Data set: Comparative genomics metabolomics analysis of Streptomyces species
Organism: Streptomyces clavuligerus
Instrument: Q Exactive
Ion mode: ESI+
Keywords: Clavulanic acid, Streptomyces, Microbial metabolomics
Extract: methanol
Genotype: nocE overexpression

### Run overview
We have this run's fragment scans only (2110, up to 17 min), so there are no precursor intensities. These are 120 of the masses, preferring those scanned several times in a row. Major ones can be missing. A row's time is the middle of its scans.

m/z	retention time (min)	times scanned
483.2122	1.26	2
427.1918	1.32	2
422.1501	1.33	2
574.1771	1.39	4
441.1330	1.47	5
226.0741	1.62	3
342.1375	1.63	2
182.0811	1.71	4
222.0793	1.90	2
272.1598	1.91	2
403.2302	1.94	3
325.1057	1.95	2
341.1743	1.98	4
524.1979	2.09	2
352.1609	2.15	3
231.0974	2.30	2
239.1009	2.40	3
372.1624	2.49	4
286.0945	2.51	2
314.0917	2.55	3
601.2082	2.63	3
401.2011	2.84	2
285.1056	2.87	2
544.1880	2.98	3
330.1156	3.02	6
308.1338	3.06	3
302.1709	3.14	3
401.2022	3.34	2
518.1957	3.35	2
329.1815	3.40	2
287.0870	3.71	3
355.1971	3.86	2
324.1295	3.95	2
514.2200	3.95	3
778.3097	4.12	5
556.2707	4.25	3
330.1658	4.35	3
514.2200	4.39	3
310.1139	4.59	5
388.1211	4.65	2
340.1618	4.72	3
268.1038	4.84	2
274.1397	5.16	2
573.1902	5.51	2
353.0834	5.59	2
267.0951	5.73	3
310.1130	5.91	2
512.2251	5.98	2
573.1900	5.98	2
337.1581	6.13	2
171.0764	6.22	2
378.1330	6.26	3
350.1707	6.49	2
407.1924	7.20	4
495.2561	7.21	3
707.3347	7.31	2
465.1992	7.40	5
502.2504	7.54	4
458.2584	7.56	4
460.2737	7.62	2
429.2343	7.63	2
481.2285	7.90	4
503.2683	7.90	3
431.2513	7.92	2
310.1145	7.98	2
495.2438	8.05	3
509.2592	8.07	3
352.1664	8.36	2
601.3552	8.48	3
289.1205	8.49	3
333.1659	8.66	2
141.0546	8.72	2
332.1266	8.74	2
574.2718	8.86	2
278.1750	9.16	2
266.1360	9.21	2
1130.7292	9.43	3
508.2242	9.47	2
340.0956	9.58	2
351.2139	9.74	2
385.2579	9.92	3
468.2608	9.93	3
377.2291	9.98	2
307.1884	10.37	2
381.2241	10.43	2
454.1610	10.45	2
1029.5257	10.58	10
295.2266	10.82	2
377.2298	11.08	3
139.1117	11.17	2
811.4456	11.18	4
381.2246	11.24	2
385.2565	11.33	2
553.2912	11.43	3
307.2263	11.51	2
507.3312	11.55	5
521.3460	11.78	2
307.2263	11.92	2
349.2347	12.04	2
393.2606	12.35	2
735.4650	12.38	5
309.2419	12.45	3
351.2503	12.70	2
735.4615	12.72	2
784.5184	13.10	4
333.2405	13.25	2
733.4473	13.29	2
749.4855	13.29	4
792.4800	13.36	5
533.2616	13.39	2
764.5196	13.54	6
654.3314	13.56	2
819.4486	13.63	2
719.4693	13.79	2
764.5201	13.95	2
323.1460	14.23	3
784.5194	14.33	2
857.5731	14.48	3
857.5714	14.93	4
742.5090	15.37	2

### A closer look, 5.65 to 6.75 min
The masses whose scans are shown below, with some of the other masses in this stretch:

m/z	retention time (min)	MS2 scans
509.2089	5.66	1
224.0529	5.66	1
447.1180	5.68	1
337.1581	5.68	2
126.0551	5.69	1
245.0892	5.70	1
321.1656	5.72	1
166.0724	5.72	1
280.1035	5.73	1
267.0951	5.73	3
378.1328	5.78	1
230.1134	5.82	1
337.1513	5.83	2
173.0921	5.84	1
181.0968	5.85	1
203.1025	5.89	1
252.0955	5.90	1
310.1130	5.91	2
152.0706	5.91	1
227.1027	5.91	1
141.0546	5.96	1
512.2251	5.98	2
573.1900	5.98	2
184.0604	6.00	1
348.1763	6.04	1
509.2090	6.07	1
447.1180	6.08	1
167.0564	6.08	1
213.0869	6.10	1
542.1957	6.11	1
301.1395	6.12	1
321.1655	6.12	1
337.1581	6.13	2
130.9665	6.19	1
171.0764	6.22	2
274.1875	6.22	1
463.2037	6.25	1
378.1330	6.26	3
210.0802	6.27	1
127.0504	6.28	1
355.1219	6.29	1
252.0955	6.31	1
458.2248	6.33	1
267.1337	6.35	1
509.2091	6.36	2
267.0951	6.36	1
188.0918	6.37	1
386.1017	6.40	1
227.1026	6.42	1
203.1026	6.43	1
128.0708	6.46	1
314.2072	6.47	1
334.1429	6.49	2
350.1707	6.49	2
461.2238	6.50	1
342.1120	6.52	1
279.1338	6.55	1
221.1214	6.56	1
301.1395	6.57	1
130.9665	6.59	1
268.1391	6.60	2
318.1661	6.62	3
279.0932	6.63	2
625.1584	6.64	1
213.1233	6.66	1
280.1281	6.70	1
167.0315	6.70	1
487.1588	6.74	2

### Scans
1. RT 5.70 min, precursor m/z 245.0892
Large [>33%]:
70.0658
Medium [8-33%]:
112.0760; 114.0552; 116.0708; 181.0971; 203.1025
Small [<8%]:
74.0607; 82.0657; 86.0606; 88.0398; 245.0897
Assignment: [M+Na]+ of C11H14N2O3; probably Glycyl-phenylalanine, NCC(=O)NC(Cc1ccccc1)C(=O)O or a near isomer. Confidence 0.82. Likely class: Carboxylic acids and derivatives. This ion alone may not settle the call.
Peak formulas, by exact mass:
  70.0658 C4H8N+
  74.0607 C3H8NO+
  82.0657 C5H8N+
  86.0606 C4H8NO+
  88.0398 C3H6NO2+
  112.0760 C6H10NO+
  114.0552 C5H8NO2+
  116.0708 C5H10NO2+
  181.0971 C9H13N2O2+ (loss of C2HNaO)
  245.0897 precursor

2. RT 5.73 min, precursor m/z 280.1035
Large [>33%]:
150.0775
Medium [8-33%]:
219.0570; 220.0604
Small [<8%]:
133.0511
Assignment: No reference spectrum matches. Candidate ion formulas, none certain: C11H14N5O4+, score 0.66. Top candidate: [M+H]+ of C11H13N5O4. If C11H14N5O4+: fragments: 150.0775 C6H8N5+, 133.0511 C6H5N4+.

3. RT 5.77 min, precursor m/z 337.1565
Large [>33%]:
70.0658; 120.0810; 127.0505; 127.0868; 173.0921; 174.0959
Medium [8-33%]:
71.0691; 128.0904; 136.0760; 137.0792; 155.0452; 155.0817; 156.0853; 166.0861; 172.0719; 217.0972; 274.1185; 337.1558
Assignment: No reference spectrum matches. No formula scored well. Fragments with one fitting formula: 173.0921 C7H13N2O3+, 155.0817 C7H11N2O2+, 155.0452 C6H7N2O3+, 136.0760 C8H10NO+, 127.0868 C6H11N2O+, 127.0505 C5H7N2O2+, 120.0810 C8H10N+, 70.0658 C4H8N+. Possible markers: 136.0760 (tyrosine immonium), 120.0810 (phenylalanine immonium), 70.0658 (proline immonium).

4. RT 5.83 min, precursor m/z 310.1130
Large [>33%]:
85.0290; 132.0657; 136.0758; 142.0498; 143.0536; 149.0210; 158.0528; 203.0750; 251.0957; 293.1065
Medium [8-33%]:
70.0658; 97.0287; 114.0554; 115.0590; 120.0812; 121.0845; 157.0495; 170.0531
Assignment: The ion is C11H20NO9+.

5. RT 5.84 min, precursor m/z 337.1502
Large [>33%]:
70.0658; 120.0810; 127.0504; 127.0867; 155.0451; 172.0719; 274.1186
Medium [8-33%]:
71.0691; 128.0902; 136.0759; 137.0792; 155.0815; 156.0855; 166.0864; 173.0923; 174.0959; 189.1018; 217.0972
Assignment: Tentatively Gly-Asn-Phe, NCC(=O)NC(CC(N)=O)C(=O)NC(Cc1ccccc1)C(=O)O or a related isomer (C15H20N4O5, [M+H]+). Confidence 0.65.
Peak formulas, by exact mass:
  70.0658 C4H8N+
  120.0810 C8H10N+
  127.0504 C5H7N2O2+
  127.0867 C6H11N2O+
  136.0759 C8H10NO+
  155.0451 C6H7N2O3+
  155.0815 C7H11N2O2+
  166.0864 C9H12NO2+
  172.0719 C6H10N3O3+
  173.0923 C7H13N2O3+
  189.1018 C11H13N2O+
  217.0972 C12H13N2O2+
  274.1186 C14H16N3O3+ (loss of CH5NO2)

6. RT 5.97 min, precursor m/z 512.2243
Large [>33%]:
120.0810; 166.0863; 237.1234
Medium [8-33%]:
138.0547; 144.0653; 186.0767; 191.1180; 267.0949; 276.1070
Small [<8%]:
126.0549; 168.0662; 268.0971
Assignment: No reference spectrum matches. No formula scored well. Fragments with one fitting formula: 168.0662 C8H10NO3+, 120.0810 C8H10N+. Possible markers: 120.0810 (phenylalanine immonium).

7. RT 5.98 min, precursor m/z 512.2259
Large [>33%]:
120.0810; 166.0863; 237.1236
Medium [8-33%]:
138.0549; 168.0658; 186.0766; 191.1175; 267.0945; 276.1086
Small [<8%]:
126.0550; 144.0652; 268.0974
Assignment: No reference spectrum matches. No formula scored well. Fragments with one fitting formula: 168.0658 C8H10NO3+, 138.0549 C7H8NO2+, 126.0550 C6H8NO2+, 120.0810 C8H10N+. Possible markers: 120.0810 (phenylalanine immonium).

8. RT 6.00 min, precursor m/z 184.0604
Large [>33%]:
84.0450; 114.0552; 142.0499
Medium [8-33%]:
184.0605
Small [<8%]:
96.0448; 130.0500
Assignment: Tentatively 1-(2-carboxyethyl)-5-oxopyrrolidine-2-carboxylic acid, O=C(O)CCN1C(=O)CCC1C(=O)O (C8H11NO5, [M+H-H2O]+). Confidence 0.53. Likely class: Carboxylic acids and derivatives.
Peak formulas, by exact mass:
  84.0450 C4H6NO+
  96.0448 C5H6NO+ (loss of C3H4O3)
  114.0552 C5H8NO2+ (loss of C3H2O2)
  130.0500 C5H8NO3+ (loss of C3H2O)
  142.0499 C6H8NO3+ (loss of C2H2O)
  184.0605 precursor
Candidates, with the chance of each:
  1-(2-carboxyethyl)-5-oxopyrrolidine-2-carboxylic acid, O=C(O)CCN1C(=O)CCC1C(=O)O as [M+H-H2O]+: 53%
  2-(1-carboxyethylamino)pentanedioic acid, CC(NC(CCC(=O)O)C(=O)O)C(=O)O as [M+H-2H2O]+: 4%
  none of these: 43%

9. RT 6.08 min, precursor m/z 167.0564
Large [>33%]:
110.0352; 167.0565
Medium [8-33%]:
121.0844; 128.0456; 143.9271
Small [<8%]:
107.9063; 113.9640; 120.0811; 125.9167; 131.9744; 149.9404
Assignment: Ion C6H7N4O2+, likely [M+H]+ of C6H6N4O2; structure open. Confidence 0.94.
Peak formulas, by exact mass:
  110.0352 C4H4N3O+ (loss of C2H3NO)
  128.0456 C4H6N3O2+ (loss of C2HN)
  167.0565 precursor
Candidates for C6H6N4O2 [M+H]+, with the chance of each:
  1-Methylxanthine, Cn1c(=O)[nH]c2nc[nH]c2c1=O: 47%
  3-imino-5-methylpyrrolo[3,4-c]pyrazole-4,6-diol, Cn1c(O)c2c(c1O)C(=N)N=N2: 7%
  none of these: 46%

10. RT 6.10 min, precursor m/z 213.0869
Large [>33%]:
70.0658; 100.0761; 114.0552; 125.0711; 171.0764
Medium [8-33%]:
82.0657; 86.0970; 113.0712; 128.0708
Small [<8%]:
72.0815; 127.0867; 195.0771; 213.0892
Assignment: Ion C9H13N2O4+, likely [M+H]+ of C9H12N2O4; structure open. Confidence 0.75. Likely class: Carboxylic acids and derivatives.
Peak formulas, by exact mass:
  70.0658 C4H8N+
  72.0815 C4H10N+
  82.0657 C5H8N+
  100.0761 C5H10NO+
  113.0712 C5H9N2O+
  114.0552 C5H8NO2+ (loss of C4H5NO2)
  125.0711 C6H9N2O+ (loss of C3H4O3)
  127.0867 C6H11N2O+ (loss of C3H2O3)
  128.0708 C6H10NO2+ (loss of C3H3NO2)
  171.0764 C7H11N2O3+ (loss of C2H2O)
  195.0771 C9H11N2O3+ (loss of H2O)
  213.0892 precursor

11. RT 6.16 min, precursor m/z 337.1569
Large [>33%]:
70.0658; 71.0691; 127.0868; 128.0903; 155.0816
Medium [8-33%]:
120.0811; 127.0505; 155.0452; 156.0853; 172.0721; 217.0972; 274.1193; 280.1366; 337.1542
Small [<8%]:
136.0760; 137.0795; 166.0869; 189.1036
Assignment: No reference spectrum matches. No formula scored well. Fragments with one fitting formula: 166.0869 C9H12NO2+, 155.0816 C7H11N2O2+, 155.0452 C6H7N2O3+, 136.0760 C8H10NO+, 127.0868 C6H11N2O+, 127.0505 C5H7N2O2+, 120.0811 C8H10N+, 70.0658 C4H8N+. Possible markers: 120.0811 (phenylalanine immonium), 70.0658 (proline immonium).

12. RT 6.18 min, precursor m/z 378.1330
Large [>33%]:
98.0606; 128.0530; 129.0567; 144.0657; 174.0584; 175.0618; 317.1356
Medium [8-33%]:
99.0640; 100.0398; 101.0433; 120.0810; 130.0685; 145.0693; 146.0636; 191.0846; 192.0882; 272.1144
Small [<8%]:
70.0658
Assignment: Tentative composition C14H24N3O7S+. Confidence 0.51.
Peak formulas, by exact mass:
  70.0658 C4H8N+
  98.0606 C5H8NO+
  100.0398 C4H6NO2+
  120.0810 C8H10N+
  128.0530 C6H10NS+
  129.0567 C9H7N+•
  130.0685 C6H12NS+
  144.0657 C6H10NO3+
  145.0693 C7H13OS+
  146.0636 C6H12NOS+
  174.0584 C7H12NO2S+
  191.0846 C7H15N2O2S+
  272.1144 C12H18NO6+
  317.1356 C13H21N2O7+ (loss of CH3NS)

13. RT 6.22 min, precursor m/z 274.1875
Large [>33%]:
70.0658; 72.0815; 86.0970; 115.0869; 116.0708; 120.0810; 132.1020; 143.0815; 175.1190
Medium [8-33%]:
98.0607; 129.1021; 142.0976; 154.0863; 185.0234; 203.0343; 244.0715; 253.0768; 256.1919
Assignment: Ion C11H24N5O3+, likely [M+H]+ of C11H23N5O3; structure open. Confidence 0.71. Likely class: Carboxylic acids and derivatives.
Peak formulas, by exact mass:
  70.0658 C4H8N+
  72.0815 C4H10N+
  86.0970 C5H12N+
  98.0607 C5H8NO+
  115.0869 C5H11N2O+
  116.0708 C5H10NO2+
  120.0810 C8H10N+
  129.1021 C6H13N2O+
  132.1020 C6H14NO2+
  142.0976 C6H12N3O+
  143.0815 C6H11N2O2+
  154.0863 C8H12NO2+
  175.1190 C6H15N4O2+ (loss of C5H9NO)
Candidates for C11H23N5O3 [M+H]+, with the chance of each:
  Valylarginine, CC(C)C(N)C(=O)NC(CCCNC(=N)N)C(=O)O: 32%
  none of these: 68%

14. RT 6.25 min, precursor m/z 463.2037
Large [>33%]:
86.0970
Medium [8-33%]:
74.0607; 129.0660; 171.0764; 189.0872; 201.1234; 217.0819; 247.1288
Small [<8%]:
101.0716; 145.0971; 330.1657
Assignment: Ion C18H31N4O10+, likely [M+H]+ of C18H30N4O10; structure open. Confidence 0.94.
Peak formulas, by exact mass:
  74.0607 C3H8NO+
  86.0970 C5H12N+
  101.0716 C4H9N2O+
  129.0660 C5H9N2O2+
  145.0971 C6H13N2O2+
  171.0764 C7H11N2O3+
  189.0872 C7H13N2O4+
  201.1234 C9H17N2O3+
  217.0819 C8H13N2O5+
  247.1288 C10H19N2O5+
  330.1657 C14H24N3O6+
Candidates for C18H30N4O10 [M+H]+, with the chance of each:
  Asp-Leu-Thr-Asp, CC(C)CC(NC(=O)C(N)CC(=O)O)C(=O)NC(C(=O)NC(CC(=O)O)C(=O)O)C(C)O: 12%
  CC(C)CC(N)C(=O)NC(CC(=O)O)C(=O)NC(C(=O)NC(CC(=O)O)C(=O)O)C(C)O (in silico): 9%
  none of these: 79%

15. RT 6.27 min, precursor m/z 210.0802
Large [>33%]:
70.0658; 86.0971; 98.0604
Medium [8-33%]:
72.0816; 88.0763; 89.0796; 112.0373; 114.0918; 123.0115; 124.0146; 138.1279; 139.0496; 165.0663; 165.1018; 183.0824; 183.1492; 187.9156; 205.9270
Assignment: Tentatively 3[N-Morpholino]propane sulfonic acid, O=S(=O)(O)CCCN1CCOCC1 (C7H15NO4S, [M+H]+). The call may need more than this one scan. Confidence 0.65.
Peak formulas, by exact mass:
  70.0658 C4H8N+
  72.0816 C4H10N+
  86.0971 C5H12N+
  88.0763 C4H10NO+
  98.0604 C5H8NO+
  114.0918 C6H12NO+ (loss of CH4O3S)
  123.0115 C3H7O3S+ (loss of C4H9NO)
Candidates for C7H15NO4S [M+H]+, with the chance of each:
  3[N-Morpholino]propane sulfonic acid, O=S(=O)(O)CCCN1CCOCC1: 65%
  none of these: 35%

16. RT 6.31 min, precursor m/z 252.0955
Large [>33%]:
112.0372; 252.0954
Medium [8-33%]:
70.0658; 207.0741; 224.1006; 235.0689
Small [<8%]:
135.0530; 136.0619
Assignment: Tentative composition C9H15N3NaO4+. This ion alone may not settle the call. Confidence 0.85.
Peak formulas, by exact mass:
  70.0658 C4H8N+
  112.0372 C3H7NNaO2+
  135.0530 C5H8N2NaO+
  207.0741 C8H12N2NaO3+ (loss of CH3NO)
  224.1006 C8H15N3NaO3+ (loss of CO)
  235.0689 C9H12N2NaO4+ (loss of NH3)
  252.0954 precursor

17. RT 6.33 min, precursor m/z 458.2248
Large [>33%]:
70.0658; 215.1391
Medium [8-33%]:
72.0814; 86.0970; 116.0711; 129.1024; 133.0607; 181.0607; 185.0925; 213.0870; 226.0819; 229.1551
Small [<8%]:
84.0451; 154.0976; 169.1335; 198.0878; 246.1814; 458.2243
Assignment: Ion C19H32N5O8+, likely [M+H]+ of C19H31N5O8; structure open. Confidence 0.98.
Peak formulas, by exact mass:
  70.0658 C4H8N+
  72.0814 C4H10N+
  84.0451 C4H6NO+
  86.0970 C5H12N+
  116.0711 C5H10NO2+
  129.1024 C6H13N2O+
  133.0607 C4H9N2O3+
  154.0976 C7H12N3O+
  169.1335 C9H17N2O+
  181.0607 C8H9N2O3+
  185.0925 C8H13N2O3+
  198.0878 C8H12N3O3+
  213.0870 C9H13N2O4+
  215.1391 C10H19N2O3+
  226.0819 C9H12N3O4+
  229.1551 C11H21N2O3+
  246.1814 C11H24N3O3+
  458.2243 precursor
Candidates for C19H31N5O8 [M+H]+, with the chance of each:
  CC(C)C(NC(=O)C1CCCN1C(=O)C(CC(=O)O)NC(=O)C(N)CCC(N)=O)C(=O)O (in silico): 11%
  none of these: 89%

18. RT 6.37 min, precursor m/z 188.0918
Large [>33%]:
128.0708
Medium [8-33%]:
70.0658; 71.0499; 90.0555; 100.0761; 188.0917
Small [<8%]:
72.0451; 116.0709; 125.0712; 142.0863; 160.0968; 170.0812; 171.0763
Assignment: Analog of 4,6-dioxoheptanoic acid (CC(=O)CC(=O)CCC(=O)O); mass difference +29.0265, +CH3N. Formula C8H13NO4, [M+H]+. The link is tentative.
Peak formulas, by exact mass:
  70.0658 C4H8N+
  71.0499 C4H7O+
  72.0451 C3H6NO+
  100.0761 C5H10NO+ (loss of C3H4O3)
  128.0708 C6H10NO2+ (loss of C2H4O2)
  142.0863 C7H12NO2+ (loss of CH2O2)
  188.0917 precursor

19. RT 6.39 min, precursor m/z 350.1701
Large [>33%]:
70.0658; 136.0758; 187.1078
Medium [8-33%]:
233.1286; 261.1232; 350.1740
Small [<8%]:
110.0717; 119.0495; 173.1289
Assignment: Tentatively Tyr-Pro-Ala, CC(NC(=O)C1CCCN1C(=O)C(N)Cc1ccc(O)cc1)C(=O)O or a related isomer (C17H23N3O5, [M+H]+). Confidence 0.64.
Peak formulas, by exact mass:
  70.0658 C4H8N+
  110.0717 C5H8N3+
  119.0495 C8H7O+
  136.0758 C8H10NO+
  173.1289 C8H17N2O2+
  187.1078 C8H15N2O3+
  233.1286 C13H17N2O2+
  261.1232 C14H17N2O3+ (loss of C3H7NO2)
  350.1740 precursor

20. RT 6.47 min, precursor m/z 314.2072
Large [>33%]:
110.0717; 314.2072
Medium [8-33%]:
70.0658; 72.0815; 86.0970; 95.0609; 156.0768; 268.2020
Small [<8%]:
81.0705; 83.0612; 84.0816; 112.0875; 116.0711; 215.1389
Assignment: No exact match. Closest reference: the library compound, CCCCCCCCC(=O)NC(Cc1c[nH]cn1)C(=O)O ([M+H]+ 296.1969), shifted by +18.0106 (+H2O). Ion formula C15H28N3O4+. Probably water added: a hydrated form, or a less dehydrated ion of the same compound; the site is not known. Treat the relationship as a lead only.
Peak formulas, by exact mass:
  70.0658 C4H8N+
  72.0815 C4H10N+
  81.0705 C6H9+
  83.0612 C4H7N2+
  84.0816 C5H10N+
  86.0970 C5H12N+
  95.0609 C5H7N2+
  110.0717 C5H8N3+
  112.0875 C5H10N3+
  116.0711 C5H10NO2+
  156.0768 C6H10N3O2+
  268.2020 C14H26N3O2+ (loss of CH2O2)
  314.2072 precursor

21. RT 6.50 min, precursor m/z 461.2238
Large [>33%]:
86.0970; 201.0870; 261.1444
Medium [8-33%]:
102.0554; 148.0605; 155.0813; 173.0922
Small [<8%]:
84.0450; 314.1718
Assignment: Ion C19H33N4O9+, likely [M+H]+ of C19H32N4O9; structure open. Confidence 1.00. Likely class: Polypeptides.
Peak formulas, by exact mass:
  84.0450 C4H6NO+
  86.0970 C5H12N+
  102.0554 C4H8NO2+
  148.0605 C5H10NO4+
  155.0813 C7H11N2O2+
  173.0922 C7H13N2O3+
  201.0870 C8H13N2O4+
  261.1444 C11H21N2O5+
  314.1718 C14H24N3O5+

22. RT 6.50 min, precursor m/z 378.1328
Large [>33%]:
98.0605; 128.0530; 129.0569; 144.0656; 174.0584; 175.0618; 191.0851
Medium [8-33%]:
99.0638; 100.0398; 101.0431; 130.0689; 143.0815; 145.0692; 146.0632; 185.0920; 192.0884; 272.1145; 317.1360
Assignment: Tentative composition C14H24N3O7S+. Confidence 0.51.
Peak formulas, by exact mass:
  98.0605 C5H8NO+
  100.0398 C4H6NO2+
  128.0530 C6H10NS+
  129.0569 C9H7N+•
  130.0689 C6H12NS+
  143.0815 C6H11N2O2+
  144.0656 C6H10NO3+
  145.0692 C7H13OS+
  146.0632 C6H12NOS+
  174.0584 C7H12NO2S+
  185.0920 C8H13N2O3+
  191.0851 C7H15N2O2S+
  272.1145 C12H18NO6+
  317.1360 C13H21N2O7+ (loss of CH3NS)

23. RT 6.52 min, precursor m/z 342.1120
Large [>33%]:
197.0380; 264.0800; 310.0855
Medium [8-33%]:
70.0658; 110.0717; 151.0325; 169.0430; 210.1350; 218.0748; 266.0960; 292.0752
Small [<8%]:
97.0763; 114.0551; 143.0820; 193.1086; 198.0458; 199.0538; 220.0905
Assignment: Ion C14H20N3O5S+, likely [M+H]+ of C14H19N3O5S; structure open. Confidence 0.94.
Peak formulas, by exact mass:
  70.0658 C4H8N+
  97.0763 C5H9N2+
  110.0717 C5H8N3+
  114.0551 C5H8NO2+
  143.0820 C6H11N2O2+
  151.0325 C7H7N2S+
  169.0430 C7H9N2OS+
  197.0380 C8H9N2O2S+
  199.0538 C8H11N2O2S+
  218.0748 C11H12N3S+
  220.0905 C11H14N3S+
  264.0800 C12H14N3O2S+ (loss of C2H6O3)
  266.0960 C12H16N3O2S+ (loss of C2H4O3)
  292.0752 C13H14N3O3S+
  310.0855 C13H16N3O4S+ (loss of CH4O)

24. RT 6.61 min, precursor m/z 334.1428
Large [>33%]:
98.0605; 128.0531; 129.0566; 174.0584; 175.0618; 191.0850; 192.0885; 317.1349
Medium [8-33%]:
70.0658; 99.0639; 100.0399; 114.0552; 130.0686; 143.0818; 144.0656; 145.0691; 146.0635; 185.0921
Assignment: Ion C13H24N3O5S+, likely [M+H]+ of C13H23N3O5S; structure open. Confidence 0.87. Likely class: Carboxylic acids and derivatives. This scan alone may not settle the call.
Peak formulas, by exact mass:
  70.0658 C4H8N+
  98.0605 C5H8NO+
  100.0399 C4H6NO2+
  114.0552 C5H8NO2+
  128.0531 C6H10NS+
  130.0686 C6H12NS+
  143.0818 C6H11N2O2+
  144.0656 C6H10NO3+
  145.0691 C7H13OS+
  146.0635 C6H12NOS+
  174.0584 C7H12NO2S+
  185.0921 C8H13N2O3+
  191.0850 C7H15N2O2S+
Candidates for C13H23N3O5S [M+H]+, with the chance of each:
  CC1(C)SC(CNC(=O)CCCC(N)C(=O)O)NC1C(=O)O (in silico): 14%
  none of these: 86%

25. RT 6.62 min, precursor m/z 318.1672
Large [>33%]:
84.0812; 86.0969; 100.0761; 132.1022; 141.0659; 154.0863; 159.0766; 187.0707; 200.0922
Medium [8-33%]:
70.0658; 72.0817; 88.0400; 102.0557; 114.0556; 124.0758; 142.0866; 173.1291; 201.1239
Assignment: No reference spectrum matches. No formula scored well. Fragments with one fitting formula: 173.1291 C8H17N2O2+, 159.0766 C6H11N2O3+, 154.0863 C8H12NO2+, 142.0866 C7H12NO2+, 141.0659 C6H9N2O2+, 132.1022 C6H14NO2+, 124.0758 C7H10NO+, 114.0556 C5H8NO2+, 102.0557 C4H8NO2+, 100.0761 C5H10NO+, 88.0400 C3H6NO2+, 86.0969 C5H12N+, 84.0812 C5H10N+, 70.0658 C4H8N+. Possible markers: 86.0969 (leucine or isoleucine immonium), 84.0812 (lysine or pipecolate immonium), 70.0658 (proline immonium).

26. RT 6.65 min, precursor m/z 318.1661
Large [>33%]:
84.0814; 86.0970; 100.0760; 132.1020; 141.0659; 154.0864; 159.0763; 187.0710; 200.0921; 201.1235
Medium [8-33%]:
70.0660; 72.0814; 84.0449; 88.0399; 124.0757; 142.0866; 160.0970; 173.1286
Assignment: Tentative composition C13H24N3O6+. Confidence 0.59.
Peak formulas, by exact mass:
  70.0660 C4H8N+
  72.0814 C4H10N+
  84.0449 C4H6NO+
  84.0814 C5H10N+
  86.0970 C5H12N+
  88.0399 C3H6NO2+
  100.0760 C5H10NO+
  124.0757 C7H10NO+
  132.1020 C6H14NO2+
  141.0659 C6H9N2O2+
  142.0866 C7H12NO2+
  154.0864 C8H12NO2+
  159.0763 C6H11N2O3+
  160.0970 C7H14NO3+
  173.1286 C8H17N2O2+
  187.0710 C7H11N2O4+
  200.0921 C9H14NO4+
  201.1235 C9H17N2O3+
Candidates for C13H23N3O6 [M+H]+, with the chance of each:
  Asp-Ala-Ile, CCC(C)C(NC(=O)C(C)NC(=O)C(N)CC(=O)O)C(=O)O: 10%
  Ala-Asp-Leu, CC(C)CC(NC(=O)C(CC(=O)O)NC(=O)C(C)N)C(=O)O: 7%
  Asp-Ala-Leu, CC(C)CC(NC(=O)C(C)NC(=O)C(N)CC(=O)O)C(=O)O: 7%
  Gly-Glu-Leu, CC(C)CC(NC(=O)C(CCC(=O)O)NC(=O)CN)C(=O)O: 5%
  Ile-Asp-Ala, CCC(C)C(N)C(=O)NC(CC(=O)O)C(=O)NC(C)C(=O)O: 4%
  none of these: 67%

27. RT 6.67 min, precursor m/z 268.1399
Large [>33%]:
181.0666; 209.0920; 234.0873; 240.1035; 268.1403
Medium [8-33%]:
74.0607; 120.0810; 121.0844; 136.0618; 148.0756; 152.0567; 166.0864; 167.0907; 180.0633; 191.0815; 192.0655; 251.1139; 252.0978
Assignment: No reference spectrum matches. No formula scored well. Neutral losses: NH3 to 251.1139. Fragments with one fitting formula: 136.0618 C5H6N5+, 74.0607 C3H8NO+. Possible markers: 136.0618 (protonated adenine).

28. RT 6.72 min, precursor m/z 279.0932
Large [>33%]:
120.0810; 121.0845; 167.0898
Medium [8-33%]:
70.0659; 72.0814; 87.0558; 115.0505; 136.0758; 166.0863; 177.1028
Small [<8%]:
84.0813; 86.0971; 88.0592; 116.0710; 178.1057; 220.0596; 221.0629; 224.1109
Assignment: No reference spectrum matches. No formula scored well. Fragments with one fitting formula: 120.0810 C8H10N+, 115.0505 C4H7N2O2+, 87.0558 C3H7N2O+, 86.0971 C5H12N+, 84.0813 C5H10N+, 72.0814 C4H10N+. Possible markers: 120.0810 (phenylalanine immonium).

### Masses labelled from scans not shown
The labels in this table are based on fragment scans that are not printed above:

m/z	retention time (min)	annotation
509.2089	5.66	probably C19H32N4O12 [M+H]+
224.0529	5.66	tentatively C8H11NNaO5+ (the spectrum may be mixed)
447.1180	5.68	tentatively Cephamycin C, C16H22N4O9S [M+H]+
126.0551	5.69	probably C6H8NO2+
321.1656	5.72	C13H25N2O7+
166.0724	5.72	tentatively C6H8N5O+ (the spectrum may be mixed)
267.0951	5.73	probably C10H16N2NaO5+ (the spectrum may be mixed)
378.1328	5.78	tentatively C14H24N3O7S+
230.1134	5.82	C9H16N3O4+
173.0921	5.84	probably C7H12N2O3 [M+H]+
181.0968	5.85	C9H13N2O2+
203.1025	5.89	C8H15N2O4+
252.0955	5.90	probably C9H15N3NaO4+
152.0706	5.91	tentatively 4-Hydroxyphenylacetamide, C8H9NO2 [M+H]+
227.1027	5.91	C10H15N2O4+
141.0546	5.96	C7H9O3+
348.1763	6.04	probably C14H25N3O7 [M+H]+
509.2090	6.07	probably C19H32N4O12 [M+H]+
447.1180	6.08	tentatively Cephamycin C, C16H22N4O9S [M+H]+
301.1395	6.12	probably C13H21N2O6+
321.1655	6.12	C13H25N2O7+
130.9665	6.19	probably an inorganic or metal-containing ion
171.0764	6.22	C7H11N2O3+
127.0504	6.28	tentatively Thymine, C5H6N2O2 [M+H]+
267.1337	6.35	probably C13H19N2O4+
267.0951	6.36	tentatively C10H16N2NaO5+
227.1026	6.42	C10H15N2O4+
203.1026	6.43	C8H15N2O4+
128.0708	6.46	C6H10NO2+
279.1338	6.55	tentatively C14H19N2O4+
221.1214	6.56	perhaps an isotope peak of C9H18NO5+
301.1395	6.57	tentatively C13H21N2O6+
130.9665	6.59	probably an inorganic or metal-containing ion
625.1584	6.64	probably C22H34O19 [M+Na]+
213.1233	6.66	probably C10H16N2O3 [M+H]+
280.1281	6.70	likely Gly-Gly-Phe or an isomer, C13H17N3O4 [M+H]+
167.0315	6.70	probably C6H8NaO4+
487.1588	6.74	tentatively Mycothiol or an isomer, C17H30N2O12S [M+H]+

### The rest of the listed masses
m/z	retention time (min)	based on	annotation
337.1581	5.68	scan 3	unknown
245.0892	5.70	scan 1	likely Glycyl-phenylalanine or an isomer, C11H14N2O3 [M+Na]+
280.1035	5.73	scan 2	unknown
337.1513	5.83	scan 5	tentatively Gly-Asn-Phe or an isomer, C15H20N4O5 [M+H]+
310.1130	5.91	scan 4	probably C11H20NO9+
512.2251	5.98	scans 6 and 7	unknown
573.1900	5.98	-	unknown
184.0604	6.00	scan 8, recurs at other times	tentatively 1-(2-carboxyethyl)-5-oxopyrrolidine-2-carboxylic acid, C8H11NO5 [M+H-H2O]+ (perhaps background, or a peak's tail)
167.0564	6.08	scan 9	probably C6H6N4O2 [M+H]+
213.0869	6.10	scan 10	probably C9H12N2O4 [M+H]+
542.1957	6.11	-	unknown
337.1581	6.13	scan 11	unknown
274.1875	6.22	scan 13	probably C11H23N5O3 [M+H]+
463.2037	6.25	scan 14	probably C18H30N4O10 [M+H]+
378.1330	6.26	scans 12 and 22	tentatively C14H24N3O7S+
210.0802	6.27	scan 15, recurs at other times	tentatively 3[N-Morpholino]propane sulfonic acid, C7H15NO4S [M+H]+, usually a lab contaminant (perhaps background, or a peak's tail)
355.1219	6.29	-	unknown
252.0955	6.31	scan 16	tentatively C9H15N3NaO4+
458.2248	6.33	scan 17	probably C19H31N5O8 [M+H]+
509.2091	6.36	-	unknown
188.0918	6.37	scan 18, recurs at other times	probably C8H13NO4 [M+H]+ (perhaps background, or a peak's tail)
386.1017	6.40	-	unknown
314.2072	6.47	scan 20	C15H28N3O4+
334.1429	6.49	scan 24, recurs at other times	probably C13H23N3O5S [M+H]+ (perhaps background, or a peak's tail)
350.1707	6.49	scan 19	tentatively Tyr-Pro-Ala or an isomer, C17H23N3O5 [M+H]+
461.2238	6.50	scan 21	probably C19H32N4O9 [M+H]+
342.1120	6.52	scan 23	probably C14H19N3O5S [M+H]+
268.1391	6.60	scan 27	unknown
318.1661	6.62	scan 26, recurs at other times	tentatively C13H24N3O6+ (perhaps background, or a peak's tail)
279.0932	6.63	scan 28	unknown